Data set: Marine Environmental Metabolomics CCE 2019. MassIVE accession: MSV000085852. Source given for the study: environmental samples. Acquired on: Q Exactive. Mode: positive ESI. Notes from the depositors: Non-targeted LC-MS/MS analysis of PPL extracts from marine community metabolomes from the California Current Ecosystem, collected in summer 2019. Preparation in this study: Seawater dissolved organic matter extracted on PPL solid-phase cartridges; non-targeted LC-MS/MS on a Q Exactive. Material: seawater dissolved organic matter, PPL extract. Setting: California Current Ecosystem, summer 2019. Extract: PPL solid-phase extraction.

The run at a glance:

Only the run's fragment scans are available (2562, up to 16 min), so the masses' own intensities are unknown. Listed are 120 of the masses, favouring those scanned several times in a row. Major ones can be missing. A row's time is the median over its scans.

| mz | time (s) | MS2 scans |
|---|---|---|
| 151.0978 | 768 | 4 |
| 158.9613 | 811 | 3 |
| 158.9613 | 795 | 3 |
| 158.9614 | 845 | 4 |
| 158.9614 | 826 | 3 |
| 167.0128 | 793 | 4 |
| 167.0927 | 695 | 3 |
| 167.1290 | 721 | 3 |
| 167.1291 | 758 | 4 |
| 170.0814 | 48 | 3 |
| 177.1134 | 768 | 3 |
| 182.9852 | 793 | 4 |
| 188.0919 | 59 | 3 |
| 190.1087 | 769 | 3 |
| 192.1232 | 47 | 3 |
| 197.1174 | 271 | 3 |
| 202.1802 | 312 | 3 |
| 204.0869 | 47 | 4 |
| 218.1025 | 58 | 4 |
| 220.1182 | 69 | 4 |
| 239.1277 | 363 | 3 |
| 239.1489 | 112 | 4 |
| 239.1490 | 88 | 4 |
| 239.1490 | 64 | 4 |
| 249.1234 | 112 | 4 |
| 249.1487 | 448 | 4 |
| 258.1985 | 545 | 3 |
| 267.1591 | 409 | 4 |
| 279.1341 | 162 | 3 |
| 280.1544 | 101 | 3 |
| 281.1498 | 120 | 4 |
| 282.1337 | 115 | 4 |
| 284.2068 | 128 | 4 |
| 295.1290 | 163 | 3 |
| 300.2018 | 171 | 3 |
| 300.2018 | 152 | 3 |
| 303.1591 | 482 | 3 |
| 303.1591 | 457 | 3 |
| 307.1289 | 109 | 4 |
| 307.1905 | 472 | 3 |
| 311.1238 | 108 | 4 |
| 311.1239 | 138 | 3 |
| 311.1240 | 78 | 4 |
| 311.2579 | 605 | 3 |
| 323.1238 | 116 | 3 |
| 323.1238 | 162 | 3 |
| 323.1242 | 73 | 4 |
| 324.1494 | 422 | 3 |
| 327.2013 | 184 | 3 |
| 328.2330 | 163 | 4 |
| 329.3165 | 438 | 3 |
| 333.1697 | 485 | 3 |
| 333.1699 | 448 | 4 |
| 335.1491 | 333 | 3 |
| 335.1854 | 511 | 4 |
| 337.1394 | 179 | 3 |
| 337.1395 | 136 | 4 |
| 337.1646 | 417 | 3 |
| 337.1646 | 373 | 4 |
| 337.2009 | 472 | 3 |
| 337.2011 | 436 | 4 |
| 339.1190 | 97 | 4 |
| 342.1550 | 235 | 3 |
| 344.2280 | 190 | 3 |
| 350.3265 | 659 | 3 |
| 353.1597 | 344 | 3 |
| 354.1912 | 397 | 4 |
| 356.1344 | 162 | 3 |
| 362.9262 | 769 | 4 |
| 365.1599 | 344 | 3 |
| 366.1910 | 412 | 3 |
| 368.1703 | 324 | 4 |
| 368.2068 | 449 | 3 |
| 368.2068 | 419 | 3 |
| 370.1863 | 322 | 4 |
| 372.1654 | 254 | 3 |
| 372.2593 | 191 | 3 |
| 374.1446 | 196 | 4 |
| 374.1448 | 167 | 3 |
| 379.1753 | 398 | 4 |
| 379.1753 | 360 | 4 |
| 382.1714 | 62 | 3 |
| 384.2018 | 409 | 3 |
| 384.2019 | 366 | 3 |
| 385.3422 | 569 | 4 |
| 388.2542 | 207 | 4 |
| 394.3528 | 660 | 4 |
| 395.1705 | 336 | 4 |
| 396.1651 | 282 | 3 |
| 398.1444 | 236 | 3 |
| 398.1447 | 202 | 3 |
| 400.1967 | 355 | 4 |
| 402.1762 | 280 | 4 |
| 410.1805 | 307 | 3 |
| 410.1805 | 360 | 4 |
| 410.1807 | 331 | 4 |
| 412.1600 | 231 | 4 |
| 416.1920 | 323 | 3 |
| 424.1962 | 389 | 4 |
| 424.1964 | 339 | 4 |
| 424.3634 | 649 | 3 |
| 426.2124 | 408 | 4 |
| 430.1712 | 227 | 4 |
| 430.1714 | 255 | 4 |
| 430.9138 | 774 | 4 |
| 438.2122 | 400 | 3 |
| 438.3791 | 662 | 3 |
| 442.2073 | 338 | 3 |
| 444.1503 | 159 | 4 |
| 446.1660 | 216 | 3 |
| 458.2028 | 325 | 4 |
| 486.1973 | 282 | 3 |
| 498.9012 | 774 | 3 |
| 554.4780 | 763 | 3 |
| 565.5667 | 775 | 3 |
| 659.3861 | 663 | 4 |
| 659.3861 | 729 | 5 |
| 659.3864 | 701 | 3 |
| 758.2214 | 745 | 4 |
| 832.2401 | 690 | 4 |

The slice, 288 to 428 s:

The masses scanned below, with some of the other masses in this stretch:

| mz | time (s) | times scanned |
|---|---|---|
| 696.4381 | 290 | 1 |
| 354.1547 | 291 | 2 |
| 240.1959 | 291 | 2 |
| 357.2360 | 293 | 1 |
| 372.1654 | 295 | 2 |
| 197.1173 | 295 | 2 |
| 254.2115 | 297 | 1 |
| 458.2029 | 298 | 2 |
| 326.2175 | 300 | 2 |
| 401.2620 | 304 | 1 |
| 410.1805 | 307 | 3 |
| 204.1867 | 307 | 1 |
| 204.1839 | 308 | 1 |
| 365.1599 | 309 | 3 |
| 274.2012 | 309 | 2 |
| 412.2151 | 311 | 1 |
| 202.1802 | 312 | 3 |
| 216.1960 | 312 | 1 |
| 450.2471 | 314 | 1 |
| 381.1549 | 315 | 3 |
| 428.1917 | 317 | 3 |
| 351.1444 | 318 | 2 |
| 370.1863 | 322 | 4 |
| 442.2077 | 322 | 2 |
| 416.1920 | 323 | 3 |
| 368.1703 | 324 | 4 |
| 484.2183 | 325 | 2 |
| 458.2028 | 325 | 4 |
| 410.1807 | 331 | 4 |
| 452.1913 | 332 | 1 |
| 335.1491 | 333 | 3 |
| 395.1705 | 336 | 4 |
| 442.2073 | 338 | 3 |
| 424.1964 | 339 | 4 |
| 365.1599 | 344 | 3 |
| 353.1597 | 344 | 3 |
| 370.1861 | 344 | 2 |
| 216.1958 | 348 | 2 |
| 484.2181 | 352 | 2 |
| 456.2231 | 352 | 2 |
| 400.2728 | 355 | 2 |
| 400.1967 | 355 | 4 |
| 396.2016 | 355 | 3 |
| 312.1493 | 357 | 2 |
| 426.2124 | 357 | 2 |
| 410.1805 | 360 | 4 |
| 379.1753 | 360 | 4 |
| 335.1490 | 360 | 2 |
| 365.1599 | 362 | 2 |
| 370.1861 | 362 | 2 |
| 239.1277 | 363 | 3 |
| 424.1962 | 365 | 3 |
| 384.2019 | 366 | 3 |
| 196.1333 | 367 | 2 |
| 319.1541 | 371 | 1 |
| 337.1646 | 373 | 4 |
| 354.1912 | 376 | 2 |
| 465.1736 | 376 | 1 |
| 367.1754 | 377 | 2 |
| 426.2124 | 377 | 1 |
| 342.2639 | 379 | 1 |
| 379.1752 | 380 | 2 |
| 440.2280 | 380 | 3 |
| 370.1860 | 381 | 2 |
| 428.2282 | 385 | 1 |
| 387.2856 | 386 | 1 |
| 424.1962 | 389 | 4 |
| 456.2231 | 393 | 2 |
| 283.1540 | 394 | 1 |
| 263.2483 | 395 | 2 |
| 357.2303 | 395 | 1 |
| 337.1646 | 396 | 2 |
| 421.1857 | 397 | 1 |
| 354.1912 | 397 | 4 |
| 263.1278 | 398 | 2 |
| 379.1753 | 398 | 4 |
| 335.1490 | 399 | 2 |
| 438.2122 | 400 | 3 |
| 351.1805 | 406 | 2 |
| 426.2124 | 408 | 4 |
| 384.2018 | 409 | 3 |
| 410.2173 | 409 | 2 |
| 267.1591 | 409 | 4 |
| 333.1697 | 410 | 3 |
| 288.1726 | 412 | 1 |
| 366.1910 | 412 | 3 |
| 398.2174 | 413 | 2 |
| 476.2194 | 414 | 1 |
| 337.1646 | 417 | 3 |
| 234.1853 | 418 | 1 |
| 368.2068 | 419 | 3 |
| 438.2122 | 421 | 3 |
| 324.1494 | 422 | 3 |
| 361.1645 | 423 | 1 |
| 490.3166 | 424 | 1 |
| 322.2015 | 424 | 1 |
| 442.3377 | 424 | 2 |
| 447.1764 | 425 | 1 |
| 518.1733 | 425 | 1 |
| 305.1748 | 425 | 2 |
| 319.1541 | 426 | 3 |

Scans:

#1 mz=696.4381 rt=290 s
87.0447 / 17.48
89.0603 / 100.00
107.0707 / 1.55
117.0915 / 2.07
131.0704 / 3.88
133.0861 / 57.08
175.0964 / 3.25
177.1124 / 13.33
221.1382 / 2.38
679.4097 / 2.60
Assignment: Likely HO-PEG15-OH, OCCOCCOCCOCCOCCOCCOCCOCCOCCOCCOCCOCCOCCOCCOCCO (C30H62O16, [M+NH4]+). Likely class: Organooxygen compounds.
Chance of each structure for C30H62O16 [M+NH4]+: HO-PEG15-OH, OCCOCCOCCOCCOCCOCCOCCOCCOCCOCCOCCOCCOCCOCCOCCO: 0.89 | other: 0.11
Assigned peaks: 87.0447: C4H7O2+ | 89.0603: C4H9O2+ from *CCOCCO | 177.1124: C8H17O4+ from *CCOCCOCCOCCO

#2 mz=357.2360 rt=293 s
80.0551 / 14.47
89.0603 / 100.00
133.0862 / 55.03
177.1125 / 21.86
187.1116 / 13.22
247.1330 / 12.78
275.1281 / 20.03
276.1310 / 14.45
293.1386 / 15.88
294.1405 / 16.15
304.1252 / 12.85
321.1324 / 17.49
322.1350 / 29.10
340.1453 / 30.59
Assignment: Fragments with one fitting formula: 89.0603 C4H9O2+. Commonly read as 89.0603 (polyethylene glycol unit), though other structures fit.

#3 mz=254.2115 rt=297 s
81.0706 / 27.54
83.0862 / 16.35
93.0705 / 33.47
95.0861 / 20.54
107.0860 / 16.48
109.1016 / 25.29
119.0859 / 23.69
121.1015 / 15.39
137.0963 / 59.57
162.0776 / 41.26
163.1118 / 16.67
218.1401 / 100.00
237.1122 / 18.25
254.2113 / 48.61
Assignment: Likely formula C15H24O2 ([M+NH4]+, ion C15H28NO2+).
Assigned peaks: 81.0706: C6H9+ | 83.0862: C6H11+ | 93.0705: C7H9+ | 95.0861: C7H11+ | 107.0860: C8H11+ | 109.1016: C8H13+ | 119.0859: C9H11+ | 137.0963: C9H13O+ | 254.2113: C15H28NO2+ precursor

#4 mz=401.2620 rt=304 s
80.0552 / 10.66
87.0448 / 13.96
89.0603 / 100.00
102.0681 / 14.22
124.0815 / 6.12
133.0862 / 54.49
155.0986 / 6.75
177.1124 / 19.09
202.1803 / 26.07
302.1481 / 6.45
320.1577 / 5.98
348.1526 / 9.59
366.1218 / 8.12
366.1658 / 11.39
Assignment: Fragments with one fitting formula: 89.0603 C4H9O2+, 87.0448 C4H7O2+. Commonly read as 89.0603 (polyethylene glycol unit), though other structures fit.

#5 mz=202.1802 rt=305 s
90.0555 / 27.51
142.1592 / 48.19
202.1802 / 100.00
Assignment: Likely formula C11H23NO2 ([M+H]+, ion C11H24NO2+). Likely class: Carboxylic acids and derivatives.
Assigned peaks: 90.0555: C3H8NO2+ | 142.1592: C9H20N+ (C2H4O2 lost) | 202.1802: C11H24NO2+ precursor

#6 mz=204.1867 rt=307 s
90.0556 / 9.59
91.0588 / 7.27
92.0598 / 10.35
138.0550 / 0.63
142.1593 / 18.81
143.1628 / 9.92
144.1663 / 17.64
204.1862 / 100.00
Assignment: Best ion formula, uncertain: C11H24NO2+. What was isolated is the M+2 isotope of that ion.

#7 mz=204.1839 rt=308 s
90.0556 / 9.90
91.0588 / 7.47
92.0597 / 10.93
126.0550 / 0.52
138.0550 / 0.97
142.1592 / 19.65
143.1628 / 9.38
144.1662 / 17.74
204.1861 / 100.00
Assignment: Fragments with one fitting formula: 142.1592 C9H20N+.

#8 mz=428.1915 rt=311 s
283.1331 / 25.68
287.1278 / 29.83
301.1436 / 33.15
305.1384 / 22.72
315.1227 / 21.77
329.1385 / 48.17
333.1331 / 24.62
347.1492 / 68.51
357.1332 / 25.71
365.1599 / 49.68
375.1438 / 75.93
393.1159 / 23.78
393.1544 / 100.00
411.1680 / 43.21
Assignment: Likely formula C20H26O9 ([M+NH4]+, ion C20H30NO9+).

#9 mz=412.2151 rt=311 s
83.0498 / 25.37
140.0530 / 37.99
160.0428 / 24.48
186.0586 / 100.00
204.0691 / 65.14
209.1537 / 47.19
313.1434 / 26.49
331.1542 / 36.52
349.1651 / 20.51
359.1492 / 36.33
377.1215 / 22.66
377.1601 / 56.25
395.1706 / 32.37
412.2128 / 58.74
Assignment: Fragments with one fitting formula: 83.0498 C5H7O+.

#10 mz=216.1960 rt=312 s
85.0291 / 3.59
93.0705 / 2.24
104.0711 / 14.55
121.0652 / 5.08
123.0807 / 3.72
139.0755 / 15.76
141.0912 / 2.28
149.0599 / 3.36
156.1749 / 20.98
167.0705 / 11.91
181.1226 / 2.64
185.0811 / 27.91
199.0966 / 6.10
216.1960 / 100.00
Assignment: Likely formula C12H25NO2 ([M+H]+, ion C12H26NO2+).

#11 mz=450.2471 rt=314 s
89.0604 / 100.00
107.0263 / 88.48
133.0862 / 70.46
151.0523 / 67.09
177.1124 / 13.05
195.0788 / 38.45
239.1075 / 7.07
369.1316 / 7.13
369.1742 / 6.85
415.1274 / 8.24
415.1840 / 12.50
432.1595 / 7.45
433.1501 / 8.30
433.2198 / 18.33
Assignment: Likely OCCOCCOCCOCCOCCOCCOCCOCCOCCCl (C18H37ClO9, [M+NH4]+).
Chance of each structure for C18H37ClO9 [M+NH4]+: OCCOCCOCCOCCOCCOCCOCCOCCOCCCl: 0.75 | other: 0.25
Assigned peaks: 89.0604: C4H9O2+ from *CCOCCO | 107.0263: C4H8ClO+ from *CCOCCCl | 151.0523: C6H12ClO2+ from *CCOCCOCCCl | 177.1124: C8H17O4+ from *CCOCCOCCOCCO | 195.0788: C8H16ClO3+ from *CCOCCOCCOCCCl

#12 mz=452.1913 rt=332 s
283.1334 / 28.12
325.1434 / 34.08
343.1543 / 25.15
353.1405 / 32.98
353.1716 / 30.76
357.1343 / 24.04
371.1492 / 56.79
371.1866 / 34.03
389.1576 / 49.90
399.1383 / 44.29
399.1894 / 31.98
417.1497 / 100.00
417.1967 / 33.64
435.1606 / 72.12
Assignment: The ion is C22H30NO9+.
Assigned peaks: 283.1334: C18H19O3+ | 343.1543: C20H23O5+ | 353.1405: C21H21O5+ | 357.1343: C20H21O6+ | 371.1492: C21H23O6+ | 399.1894: C19H29NO8+•

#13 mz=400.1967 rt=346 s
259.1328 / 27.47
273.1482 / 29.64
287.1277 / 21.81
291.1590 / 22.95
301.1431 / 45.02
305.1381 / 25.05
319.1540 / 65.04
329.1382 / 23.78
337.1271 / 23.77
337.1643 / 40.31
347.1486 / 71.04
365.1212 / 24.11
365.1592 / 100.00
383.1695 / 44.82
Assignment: Likely formula C19H26O8 ([M+NH4]+, ion C19H30NO8+).

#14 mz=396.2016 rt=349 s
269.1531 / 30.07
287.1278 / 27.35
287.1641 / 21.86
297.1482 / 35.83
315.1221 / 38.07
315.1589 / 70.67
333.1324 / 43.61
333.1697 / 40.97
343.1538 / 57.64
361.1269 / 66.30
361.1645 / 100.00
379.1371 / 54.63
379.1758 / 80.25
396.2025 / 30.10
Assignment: Likely formula C20H26O7 ([M+NH4]+, ion C20H30NO7+).

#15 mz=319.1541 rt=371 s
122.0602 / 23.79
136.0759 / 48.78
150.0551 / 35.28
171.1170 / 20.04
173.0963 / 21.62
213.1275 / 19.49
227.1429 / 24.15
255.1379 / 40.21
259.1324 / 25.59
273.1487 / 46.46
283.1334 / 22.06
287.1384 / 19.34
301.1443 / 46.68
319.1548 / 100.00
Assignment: The ion is C18H23O5+. May be an in-source fragment.
Assigned peaks: 171.1170: C13H15+ | 173.0963: C12H13O+ | 213.1275: C15H17O+ | 227.1429: C16H19O+ (C2H4O4 lost) | 273.1487: C17H21O3+ (CH2O2 lost) | 283.1334: C18H19O3+ (2 H2O lost) | 301.1443: C18H21O4+ (H2O lost) | 319.1548: C18H23O5+ precursor

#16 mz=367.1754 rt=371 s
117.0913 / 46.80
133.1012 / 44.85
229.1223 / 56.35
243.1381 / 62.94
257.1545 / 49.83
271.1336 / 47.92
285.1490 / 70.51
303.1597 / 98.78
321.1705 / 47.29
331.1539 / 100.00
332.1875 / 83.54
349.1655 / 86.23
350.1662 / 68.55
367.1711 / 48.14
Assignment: Likely formula C19H26O7 ([M+H]+, ion C19H27O7+).
Assigned peaks: 117.0913: C6H13O2+ | 229.1223: C15H17O2+ | 243.1381: C16H19O2+ | 257.1545: C17H21O2+ | 271.1336: C17H19O3+ | 285.1490: C18H21O3+ | 303.1597: C18H23O4+ (CH2O2 + H2O lost) | 321.1705: C18H25O5+ (CH2O2 lost) | 349.1655: C19H25O6+ (H2O lost)

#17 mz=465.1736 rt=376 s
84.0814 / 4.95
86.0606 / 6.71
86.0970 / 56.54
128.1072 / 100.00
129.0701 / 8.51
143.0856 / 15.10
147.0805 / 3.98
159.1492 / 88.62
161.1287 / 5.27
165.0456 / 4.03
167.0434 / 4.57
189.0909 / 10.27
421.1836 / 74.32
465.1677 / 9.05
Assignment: Best ion formula, uncertain: C21H33Cl2N2O5+. What was isolated is the M+2 isotope of that ion.

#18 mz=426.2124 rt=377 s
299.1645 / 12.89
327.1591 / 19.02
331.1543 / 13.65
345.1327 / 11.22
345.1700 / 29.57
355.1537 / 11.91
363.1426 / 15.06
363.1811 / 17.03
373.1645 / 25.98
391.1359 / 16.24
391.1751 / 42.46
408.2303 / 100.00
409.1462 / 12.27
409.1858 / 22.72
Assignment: Likely formula C21H28O8 ([M+NH4]+, ion C21H32NO8+).

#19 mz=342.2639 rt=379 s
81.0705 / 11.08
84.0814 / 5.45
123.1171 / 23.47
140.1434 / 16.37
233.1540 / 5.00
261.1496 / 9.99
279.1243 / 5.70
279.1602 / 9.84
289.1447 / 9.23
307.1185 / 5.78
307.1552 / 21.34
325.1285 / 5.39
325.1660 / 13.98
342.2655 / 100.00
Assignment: The ion is C19H36NO4+.

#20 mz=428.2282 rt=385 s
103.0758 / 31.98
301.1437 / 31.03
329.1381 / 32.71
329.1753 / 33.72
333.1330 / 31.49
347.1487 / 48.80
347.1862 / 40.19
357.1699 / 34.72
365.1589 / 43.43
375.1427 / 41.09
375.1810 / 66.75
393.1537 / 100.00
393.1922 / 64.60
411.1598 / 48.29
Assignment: Best ion formula, uncertain: C21H34NO8+.
Assigned peaks: 103.0758: C5H11O2+ | 301.1437: C18H21O4+ | 329.1753: C20H25O4+ | 347.1862: C20H27O5+ | 357.1699: C21H25O5+ | 375.1810: C21H27O6+ (2 H2O + NH3 lost) | 393.1922: C21H29O7+ (H2O + NH3 lost)

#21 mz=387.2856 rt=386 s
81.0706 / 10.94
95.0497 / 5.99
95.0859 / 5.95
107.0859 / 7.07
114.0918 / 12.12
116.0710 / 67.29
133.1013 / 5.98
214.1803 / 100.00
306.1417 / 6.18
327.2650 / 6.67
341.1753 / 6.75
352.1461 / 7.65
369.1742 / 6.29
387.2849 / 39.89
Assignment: Tentative formulas, best first: C20H39N2O5+ 0.56. Top candidate: [M+H]+ of C20H38N2O5. Assuming C20H39N2O5+: fragments: 327.2650 C18H35N2O3+, 214.1803 C12H24NO2+, 116.0710 C5H10NO2+, 114.0918 C6H12NO+, 107.0859 C8H11+, 95.0859 C7H11+, 95.0497 C6H7O+, 81.0706 C6H9+.

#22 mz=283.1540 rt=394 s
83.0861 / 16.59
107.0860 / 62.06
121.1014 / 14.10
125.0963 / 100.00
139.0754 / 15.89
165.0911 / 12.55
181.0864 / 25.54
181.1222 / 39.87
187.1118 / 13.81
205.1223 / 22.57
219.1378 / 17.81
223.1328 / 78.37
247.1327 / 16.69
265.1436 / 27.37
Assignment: Likely formula C15H22O5 ([M+H]+, ion C15H23O5+).
Chance of each structure for C15H22O5 [M+H]+: artemisinin, CC1CCC2C(C)C(=O)OC3OC4(C)CCC1C32OO4: 0.09 | CC1CCC2CC(=O)OC3(C)OC4(C)CCC1C23OO4: 0.04 | CC1COC2OC3(C)CCC4C(C)C(=O)CC1C24OO3: 0.04 | other: 0.83
Assigned peaks: 83.0861: C6H11+ | 107.0860: C8H11+ | 125.0963: C8H13O+ | 139.0754: C8H11O2+ | 165.0911: C10H13O2+ | 181.0864: C10H13O3+ | 181.1222: C11H17O2+ | 187.1118: C13H15O+ | 205.1223: C13H17O2+ (C2H6O3 lost) | 219.1378: C14H19O2+ (CH2O2 + H2O lost) | 223.1328: C13H19O3+ (C2H4O2 lost) | 265.1436: C15H21O4+ (H2O lost)

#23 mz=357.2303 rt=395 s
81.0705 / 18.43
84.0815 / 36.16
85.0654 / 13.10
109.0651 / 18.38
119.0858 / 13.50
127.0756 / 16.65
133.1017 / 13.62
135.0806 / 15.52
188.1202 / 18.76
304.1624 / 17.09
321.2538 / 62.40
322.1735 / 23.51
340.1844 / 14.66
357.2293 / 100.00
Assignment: Losses from the precursor: HCl to 321.2538. Fragments with one fitting formula: 135.0806 C9H11O+, 127.0756 C7H11O2+, 119.0858 C9H11+, 109.0651 C7H9O+, 85.0654 C5H9O+, 84.0815 C5H10N+, 81.0705 C6H9+. Commonly read as 84.0815 (lysine or pipecolate immonium), though other structures fit.

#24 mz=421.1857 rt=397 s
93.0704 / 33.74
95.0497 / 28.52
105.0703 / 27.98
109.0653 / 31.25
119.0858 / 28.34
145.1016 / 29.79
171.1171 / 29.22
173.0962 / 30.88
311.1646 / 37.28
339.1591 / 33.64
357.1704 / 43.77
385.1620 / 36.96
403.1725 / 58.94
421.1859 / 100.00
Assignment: Likely formula C22H28O8 ([M+H]+, ion C22H29O8+).
Assigned peaks: 93.0704: C7H9+ | 95.0497: C6H7O+ | 105.0703: C8H9+ | 109.0653: C7H9O+ | 119.0858: C9H11+ | 171.1171: C13H15+ | 173.0962: C12H13O+ | 311.1646: C20H23O3+ | 357.1704: C21H25O5+ (CH2O2 + H2O lost) | 421.1859: C22H29O8+ precursor

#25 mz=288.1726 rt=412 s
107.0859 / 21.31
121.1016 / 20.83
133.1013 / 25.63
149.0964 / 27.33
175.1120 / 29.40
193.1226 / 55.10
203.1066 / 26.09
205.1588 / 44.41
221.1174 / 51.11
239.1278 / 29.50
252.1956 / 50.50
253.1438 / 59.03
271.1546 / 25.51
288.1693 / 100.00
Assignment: Fragments with one fitting formula: 149.0964 C10H13O+, 107.0859 C8H11+.

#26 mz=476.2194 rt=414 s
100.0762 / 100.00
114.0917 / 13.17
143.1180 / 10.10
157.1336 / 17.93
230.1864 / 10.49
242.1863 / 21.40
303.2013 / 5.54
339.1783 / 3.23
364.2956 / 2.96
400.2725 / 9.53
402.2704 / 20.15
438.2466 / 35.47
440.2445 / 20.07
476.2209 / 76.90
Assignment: Losses from the precursor: HCl to 440.2445. Fragments with one fitting formula: 157.1336 C8H17N2O+, 143.1180 C7H15N2O+, 114.0917 C6H12NO+, 100.0762 C5H10NO+.

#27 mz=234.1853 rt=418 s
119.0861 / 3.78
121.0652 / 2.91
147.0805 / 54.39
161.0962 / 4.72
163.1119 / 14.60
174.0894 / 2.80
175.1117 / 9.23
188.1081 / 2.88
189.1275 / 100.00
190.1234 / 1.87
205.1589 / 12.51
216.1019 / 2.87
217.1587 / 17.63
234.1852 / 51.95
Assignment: The ion is C15H24NO+.
Assigned peaks: 147.0805: C10H11O+ (C5H13N lost) | 161.0962: C11H13O+ (C4H11N lost) | 163.1119: C11H15O+ (C4H9N lost) | 175.1117: C12H15O+ (C3H9N lost) | 189.1275: C13H17O+ (C2H7N lost) | 205.1589: C14H21O+ (CH3N lost) | 217.1587: C15H21O+ (NH3 lost) | 234.1852: C15H24NO+ precursor

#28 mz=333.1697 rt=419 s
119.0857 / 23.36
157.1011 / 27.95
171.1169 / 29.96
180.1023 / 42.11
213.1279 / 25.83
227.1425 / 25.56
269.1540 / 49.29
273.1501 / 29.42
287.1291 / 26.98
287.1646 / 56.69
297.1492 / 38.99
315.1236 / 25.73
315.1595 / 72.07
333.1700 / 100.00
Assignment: The ion is C19H25O5+.
Assigned peaks: 119.0857: C9H11+ | 157.1011: C12H13+ | 171.1169: C13H15+ | 213.1279: C15H17O+ | 269.1540: C18H21O2+ (CH2O2 + H2O lost) | 273.1501: C17H21O3+ (C2H4O2 lost) | 287.1291: C17H19O4+ (C2H6O lost) | 287.1646: C18H23O3+ (CH2O2 lost) | 297.1492: C19H21O3+ (2 H2O lost) | 315.1595: C19H23O4+ (H2O lost) | 333.1700: C19H25O5+ precursor

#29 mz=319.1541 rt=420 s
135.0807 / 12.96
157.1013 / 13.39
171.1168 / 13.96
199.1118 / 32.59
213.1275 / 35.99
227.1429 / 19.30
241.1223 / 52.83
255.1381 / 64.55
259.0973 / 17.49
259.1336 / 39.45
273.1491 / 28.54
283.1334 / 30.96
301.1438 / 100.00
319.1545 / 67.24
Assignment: The ion is C18H23O5+.
Assigned peaks: 135.0807: C9H11O+ | 157.1013: C12H13+ | 171.1168: C13H15+ | 199.1118: C14H15O+ | 213.1275: C15H17O+ | 227.1429: C16H19O+ (C2H4O4 lost) | 241.1223: C16H17O2+ (C2H6O3 lost) | 255.1381: C17H19O2+ (CH2O2 + H2O lost) | 259.0973: C15H15O4+ (C3H8O lost) | 259.1336: C16H19O3+ (C2H4O2 lost) | 273.1491: C17H21O3+ (CH2O2 lost) | 283.1334: C18H19O3+ (2 H2O lost) | 301.1438: C18H21O4+ (H2O lost) | 319.1545: C18H23O5+ precursor

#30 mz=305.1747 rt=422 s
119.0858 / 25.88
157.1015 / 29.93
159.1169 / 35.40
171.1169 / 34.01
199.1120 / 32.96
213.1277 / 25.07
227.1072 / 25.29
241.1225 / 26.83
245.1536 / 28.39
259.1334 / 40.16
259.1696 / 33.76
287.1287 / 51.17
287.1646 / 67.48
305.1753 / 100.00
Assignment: The ion is C18H25O4+.
Assigned peaks: 119.0858: C9H11+ | 157.1015: C12H13+ | 159.1169: C12H15+ | 171.1169: C13H15+ | 199.1120: C14H15O+ | 213.1277: C15H17O+ (C3H8O3 lost) | 227.1072: C15H15O2+ | 241.1225: C16H17O2+ | 245.1536: C16H21O2+ (C2H4O2 lost) | 259.1334: C16H19O3+ (C2H6O lost) | 259.1696: C17H23O2+ (CH2O2 lost) | 287.1646: C18H23O3+ (H2O lost) | 305.1753: C18H25O4+ precursor

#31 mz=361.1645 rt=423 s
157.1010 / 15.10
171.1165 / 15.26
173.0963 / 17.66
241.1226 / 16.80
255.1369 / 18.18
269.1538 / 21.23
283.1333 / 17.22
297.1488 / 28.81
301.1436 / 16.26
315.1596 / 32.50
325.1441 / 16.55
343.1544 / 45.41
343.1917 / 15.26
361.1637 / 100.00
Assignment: The ion is C20H25O6+.
Assigned peaks: 157.1010: C12H13+ | 171.1165: C13H15+ | 173.0963: C12H13O+ | 241.1226: C16H17O2+ | 269.1538: C18H21O2+ (C2H4O4 lost) | 283.1333: C18H19O3+ (C2H6O3 lost) | 297.1488: C19H21O3+ (CH2O2 + H2O lost) | 301.1436: C18H21O4+ (C2H4O2 lost) | 315.1596: C19H23O4+ (CH2O2 lost) | 325.1441: C20H21O4+ (2 H2O lost) | 343.1544: C20H23O5+ (H2O lost) | 361.1637: C20H25O6+ precursor

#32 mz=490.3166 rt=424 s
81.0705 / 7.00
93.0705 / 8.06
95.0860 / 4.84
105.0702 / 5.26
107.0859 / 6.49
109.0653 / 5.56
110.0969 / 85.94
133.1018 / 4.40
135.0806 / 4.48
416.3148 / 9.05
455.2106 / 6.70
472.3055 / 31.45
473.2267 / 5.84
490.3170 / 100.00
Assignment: The ion is C28H44NO6+.
Chance of each structure for C28H43NO6 [M+H]+: Borrelidin, CC1CC(C)CC(C)C(O)C(C#N)=CC=CCC(C2CCCC2C(=O)O)OC(=O)CC(O)C(C)C1: 0.14 | other: 0.86
Assigned peaks: 81.0705: C6H9+ | 93.0705: C7H9+ | 95.0860: C7H11+ | 105.0702: C8H9+ | 107.0859: C8H11+ | 109.0653: C7H9O+ | 110.0969: C7H12N+ | 135.0806: C9H11O+ | 490.3170: C28H44NO6+ precursor

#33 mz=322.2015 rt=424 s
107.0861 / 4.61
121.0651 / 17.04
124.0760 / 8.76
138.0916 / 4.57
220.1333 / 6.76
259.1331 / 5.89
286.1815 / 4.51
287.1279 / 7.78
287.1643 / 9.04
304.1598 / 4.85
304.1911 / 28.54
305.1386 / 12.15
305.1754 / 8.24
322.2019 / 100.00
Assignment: The ion is C18H28NO4+.
Assigned peaks: 107.0861: C8H11+ | 121.0651: C8H9O+ | 124.0760: C7H10NO+ | 138.0916: C8H12NO+ | 220.1333: C13H18NO2+ | 259.1331: C16H19O3+ | 286.1815: C18H24NO2+ (2 H2O lost) | 287.1643: C18H23O3+ (H2O + NH3 lost) | 304.1911: C18H26NO3+ (H2O lost) | 305.1754: C18H25O4+ (NH3 lost) | 322.2019: C18H28NO4+ precursor

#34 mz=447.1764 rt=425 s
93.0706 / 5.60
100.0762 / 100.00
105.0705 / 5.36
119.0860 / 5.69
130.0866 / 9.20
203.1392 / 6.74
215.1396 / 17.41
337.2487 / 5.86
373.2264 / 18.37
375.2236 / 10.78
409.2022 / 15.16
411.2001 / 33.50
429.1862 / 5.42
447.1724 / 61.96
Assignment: Losses from the precursor: HCl to 411.2001. Fragments with one fitting formula: 130.0866 C6H12NO2+, 119.0860 C9H11+, 105.0705 C8H9+, 100.0762 C5H10NO+, 93.0706 C7H9+.

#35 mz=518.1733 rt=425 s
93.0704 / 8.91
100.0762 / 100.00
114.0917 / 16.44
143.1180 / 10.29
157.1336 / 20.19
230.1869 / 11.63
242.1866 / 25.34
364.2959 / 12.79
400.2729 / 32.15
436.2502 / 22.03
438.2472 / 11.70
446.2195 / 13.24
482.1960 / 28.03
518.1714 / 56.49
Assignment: Fragments with one fitting formula: 157.1336 C8H17N2O+, 143.1180 C7H15N2O+, 114.0917 C6H12NO+, 100.0762 C5H10NO+, 93.0704 C7H9+.

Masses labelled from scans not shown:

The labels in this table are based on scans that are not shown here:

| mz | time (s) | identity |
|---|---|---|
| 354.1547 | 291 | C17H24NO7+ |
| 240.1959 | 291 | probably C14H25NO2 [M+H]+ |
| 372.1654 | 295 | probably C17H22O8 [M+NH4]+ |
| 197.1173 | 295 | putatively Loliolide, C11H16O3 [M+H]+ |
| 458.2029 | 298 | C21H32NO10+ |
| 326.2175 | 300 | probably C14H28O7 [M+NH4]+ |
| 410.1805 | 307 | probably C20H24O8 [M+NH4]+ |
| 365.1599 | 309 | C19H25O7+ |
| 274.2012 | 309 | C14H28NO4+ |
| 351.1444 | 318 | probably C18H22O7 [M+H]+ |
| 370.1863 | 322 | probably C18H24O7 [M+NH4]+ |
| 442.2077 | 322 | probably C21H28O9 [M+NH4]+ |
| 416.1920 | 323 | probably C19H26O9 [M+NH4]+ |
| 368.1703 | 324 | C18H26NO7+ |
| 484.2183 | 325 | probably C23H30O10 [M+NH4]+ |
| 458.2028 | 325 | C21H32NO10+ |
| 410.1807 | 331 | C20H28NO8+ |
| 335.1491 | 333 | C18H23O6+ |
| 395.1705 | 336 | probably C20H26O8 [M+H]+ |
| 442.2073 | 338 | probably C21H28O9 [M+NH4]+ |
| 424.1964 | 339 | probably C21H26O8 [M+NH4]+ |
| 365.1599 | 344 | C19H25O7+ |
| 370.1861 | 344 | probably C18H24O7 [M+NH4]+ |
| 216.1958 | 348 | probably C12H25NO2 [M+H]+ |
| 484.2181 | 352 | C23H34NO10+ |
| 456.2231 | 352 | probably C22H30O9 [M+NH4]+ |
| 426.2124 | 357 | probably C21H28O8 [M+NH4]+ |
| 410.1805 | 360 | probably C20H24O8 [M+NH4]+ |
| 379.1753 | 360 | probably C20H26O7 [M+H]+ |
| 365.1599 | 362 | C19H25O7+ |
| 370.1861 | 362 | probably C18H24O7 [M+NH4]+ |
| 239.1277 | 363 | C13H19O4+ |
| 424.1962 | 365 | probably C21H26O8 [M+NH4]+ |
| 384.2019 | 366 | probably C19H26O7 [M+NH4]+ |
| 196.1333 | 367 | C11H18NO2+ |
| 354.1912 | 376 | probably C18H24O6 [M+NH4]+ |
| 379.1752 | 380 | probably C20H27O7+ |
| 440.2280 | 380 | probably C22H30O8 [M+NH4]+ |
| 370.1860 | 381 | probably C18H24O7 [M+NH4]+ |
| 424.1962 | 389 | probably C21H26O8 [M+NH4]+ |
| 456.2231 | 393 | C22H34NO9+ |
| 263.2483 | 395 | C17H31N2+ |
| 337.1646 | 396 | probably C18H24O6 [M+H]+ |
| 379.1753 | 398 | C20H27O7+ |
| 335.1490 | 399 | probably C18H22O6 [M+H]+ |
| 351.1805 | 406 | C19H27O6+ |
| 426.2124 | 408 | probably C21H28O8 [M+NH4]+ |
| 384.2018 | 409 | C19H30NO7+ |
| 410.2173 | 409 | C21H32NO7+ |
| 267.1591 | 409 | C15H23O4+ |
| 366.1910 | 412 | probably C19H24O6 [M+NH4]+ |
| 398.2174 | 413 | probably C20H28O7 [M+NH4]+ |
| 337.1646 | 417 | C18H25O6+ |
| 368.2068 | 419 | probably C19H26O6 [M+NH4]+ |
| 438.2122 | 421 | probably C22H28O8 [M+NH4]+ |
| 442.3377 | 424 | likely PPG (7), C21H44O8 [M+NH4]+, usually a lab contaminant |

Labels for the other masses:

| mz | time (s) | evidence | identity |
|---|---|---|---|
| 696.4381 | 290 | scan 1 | likely HO-PEG15-OH, C30H62O16 [M+NH4]+, usually a lab contaminant |
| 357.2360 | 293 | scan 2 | unknown |
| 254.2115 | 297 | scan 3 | probably C15H24O2 [M+NH4]+ |
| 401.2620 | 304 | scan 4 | unknown |
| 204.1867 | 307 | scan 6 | perhaps an isotope peak of C11H24NO2+ |
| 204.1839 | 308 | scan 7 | unknown |
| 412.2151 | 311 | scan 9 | unknown |
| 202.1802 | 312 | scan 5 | probably C11H23NO2 [M+H]+ |
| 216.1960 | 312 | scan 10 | probably C12H25NO2 [M+H]+ |
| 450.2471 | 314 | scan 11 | likely OCCOCCOCCOCCOCCOCCOCCOCCOCCCl, C18H37ClO9 [M+NH4]+, usually a lab contaminant |
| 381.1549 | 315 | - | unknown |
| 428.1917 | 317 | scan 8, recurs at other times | probably C20H26O9 [M+NH4]+ (perhaps background, or a peak's tail) |
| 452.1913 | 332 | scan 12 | C22H30NO9+ |
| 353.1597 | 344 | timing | probably [M+H]+ of the molecule that gives 370.1861 (C18H24O7) |
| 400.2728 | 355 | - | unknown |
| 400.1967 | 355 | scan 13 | probably C19H26O8 [M+NH4]+ |
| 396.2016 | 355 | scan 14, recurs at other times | probably C20H26O7 [M+NH4]+ (perhaps background, or a peak's tail) |
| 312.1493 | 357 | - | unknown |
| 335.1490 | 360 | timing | probably [M+H-H2O]+ of the molecule that gives 370.1861 (C18H24O7) |
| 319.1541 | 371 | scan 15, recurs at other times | C18H23O5+ (perhaps background, or a peak's tail) |
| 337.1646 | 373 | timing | probably [M+H]+ of the molecule that gives 354.1912 (C18H24O6) |
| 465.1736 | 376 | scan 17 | perhaps an isotope peak of C21H33Cl2N2O5+ |
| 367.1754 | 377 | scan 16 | probably C19H26O7 [M+H]+ |
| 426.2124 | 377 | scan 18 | probably C21H28O8 [M+NH4]+ |
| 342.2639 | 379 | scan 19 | probably C19H36NO4+ |
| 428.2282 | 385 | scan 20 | tentatively C21H34NO8+ |
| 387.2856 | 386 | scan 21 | unknown |
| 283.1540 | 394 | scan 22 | probably C15H22O5 [M+H]+ |
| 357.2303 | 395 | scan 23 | unknown |
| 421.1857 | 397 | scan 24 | probably C22H28O8 [M+H]+ |
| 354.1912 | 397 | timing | probably [M+NH4]+ of the molecule that gives 337.1646 (C18H24O6) |
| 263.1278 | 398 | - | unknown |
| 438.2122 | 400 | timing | probably [M+NH4]+ of the molecule that gives 421.1857 (C22H28O8) |
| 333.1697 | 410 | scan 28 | C19H25O5+ |
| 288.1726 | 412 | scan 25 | unknown |
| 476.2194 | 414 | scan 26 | unknown |
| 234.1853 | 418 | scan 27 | C15H24NO+ |
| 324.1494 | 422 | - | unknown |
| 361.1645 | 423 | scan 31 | C20H25O6+ |
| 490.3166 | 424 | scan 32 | C28H44NO6+ |
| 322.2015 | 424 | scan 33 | C18H28NO4+ |
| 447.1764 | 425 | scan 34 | unknown |
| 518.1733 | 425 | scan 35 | unknown |
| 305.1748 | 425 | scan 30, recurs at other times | C18H25O4+ (perhaps background, or a peak's tail) |
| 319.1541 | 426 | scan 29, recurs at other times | C18H23O5+ (perhaps background, or a peak's tail) |

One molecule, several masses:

- At 344 s, 2 masses probably come from one molecule, C18H24O7: 370.1861 [M+NH4]+ and 353.1597 [M+H]+.
- At 362 s, 2 masses probably come from one molecule, C18H24O7: 370.1861 [M+NH4]+ and 335.1490 [M+H-H2O]+.
- At 376 s, 2 masses probably come from one molecule, C18H24O6: 354.1912 [M+NH4]+ and 337.1646 [M+H]+.
- At 396 s, 2 masses probably come from one molecule, C18H24O6: 337.1646 [M+H]+ and 354.1912 [M+NH4]+.
- At 397 s, 2 masses probably come from one molecule, C22H28O8: 421.1857 [M+H]+ and 438.2122 [M+NH4]+.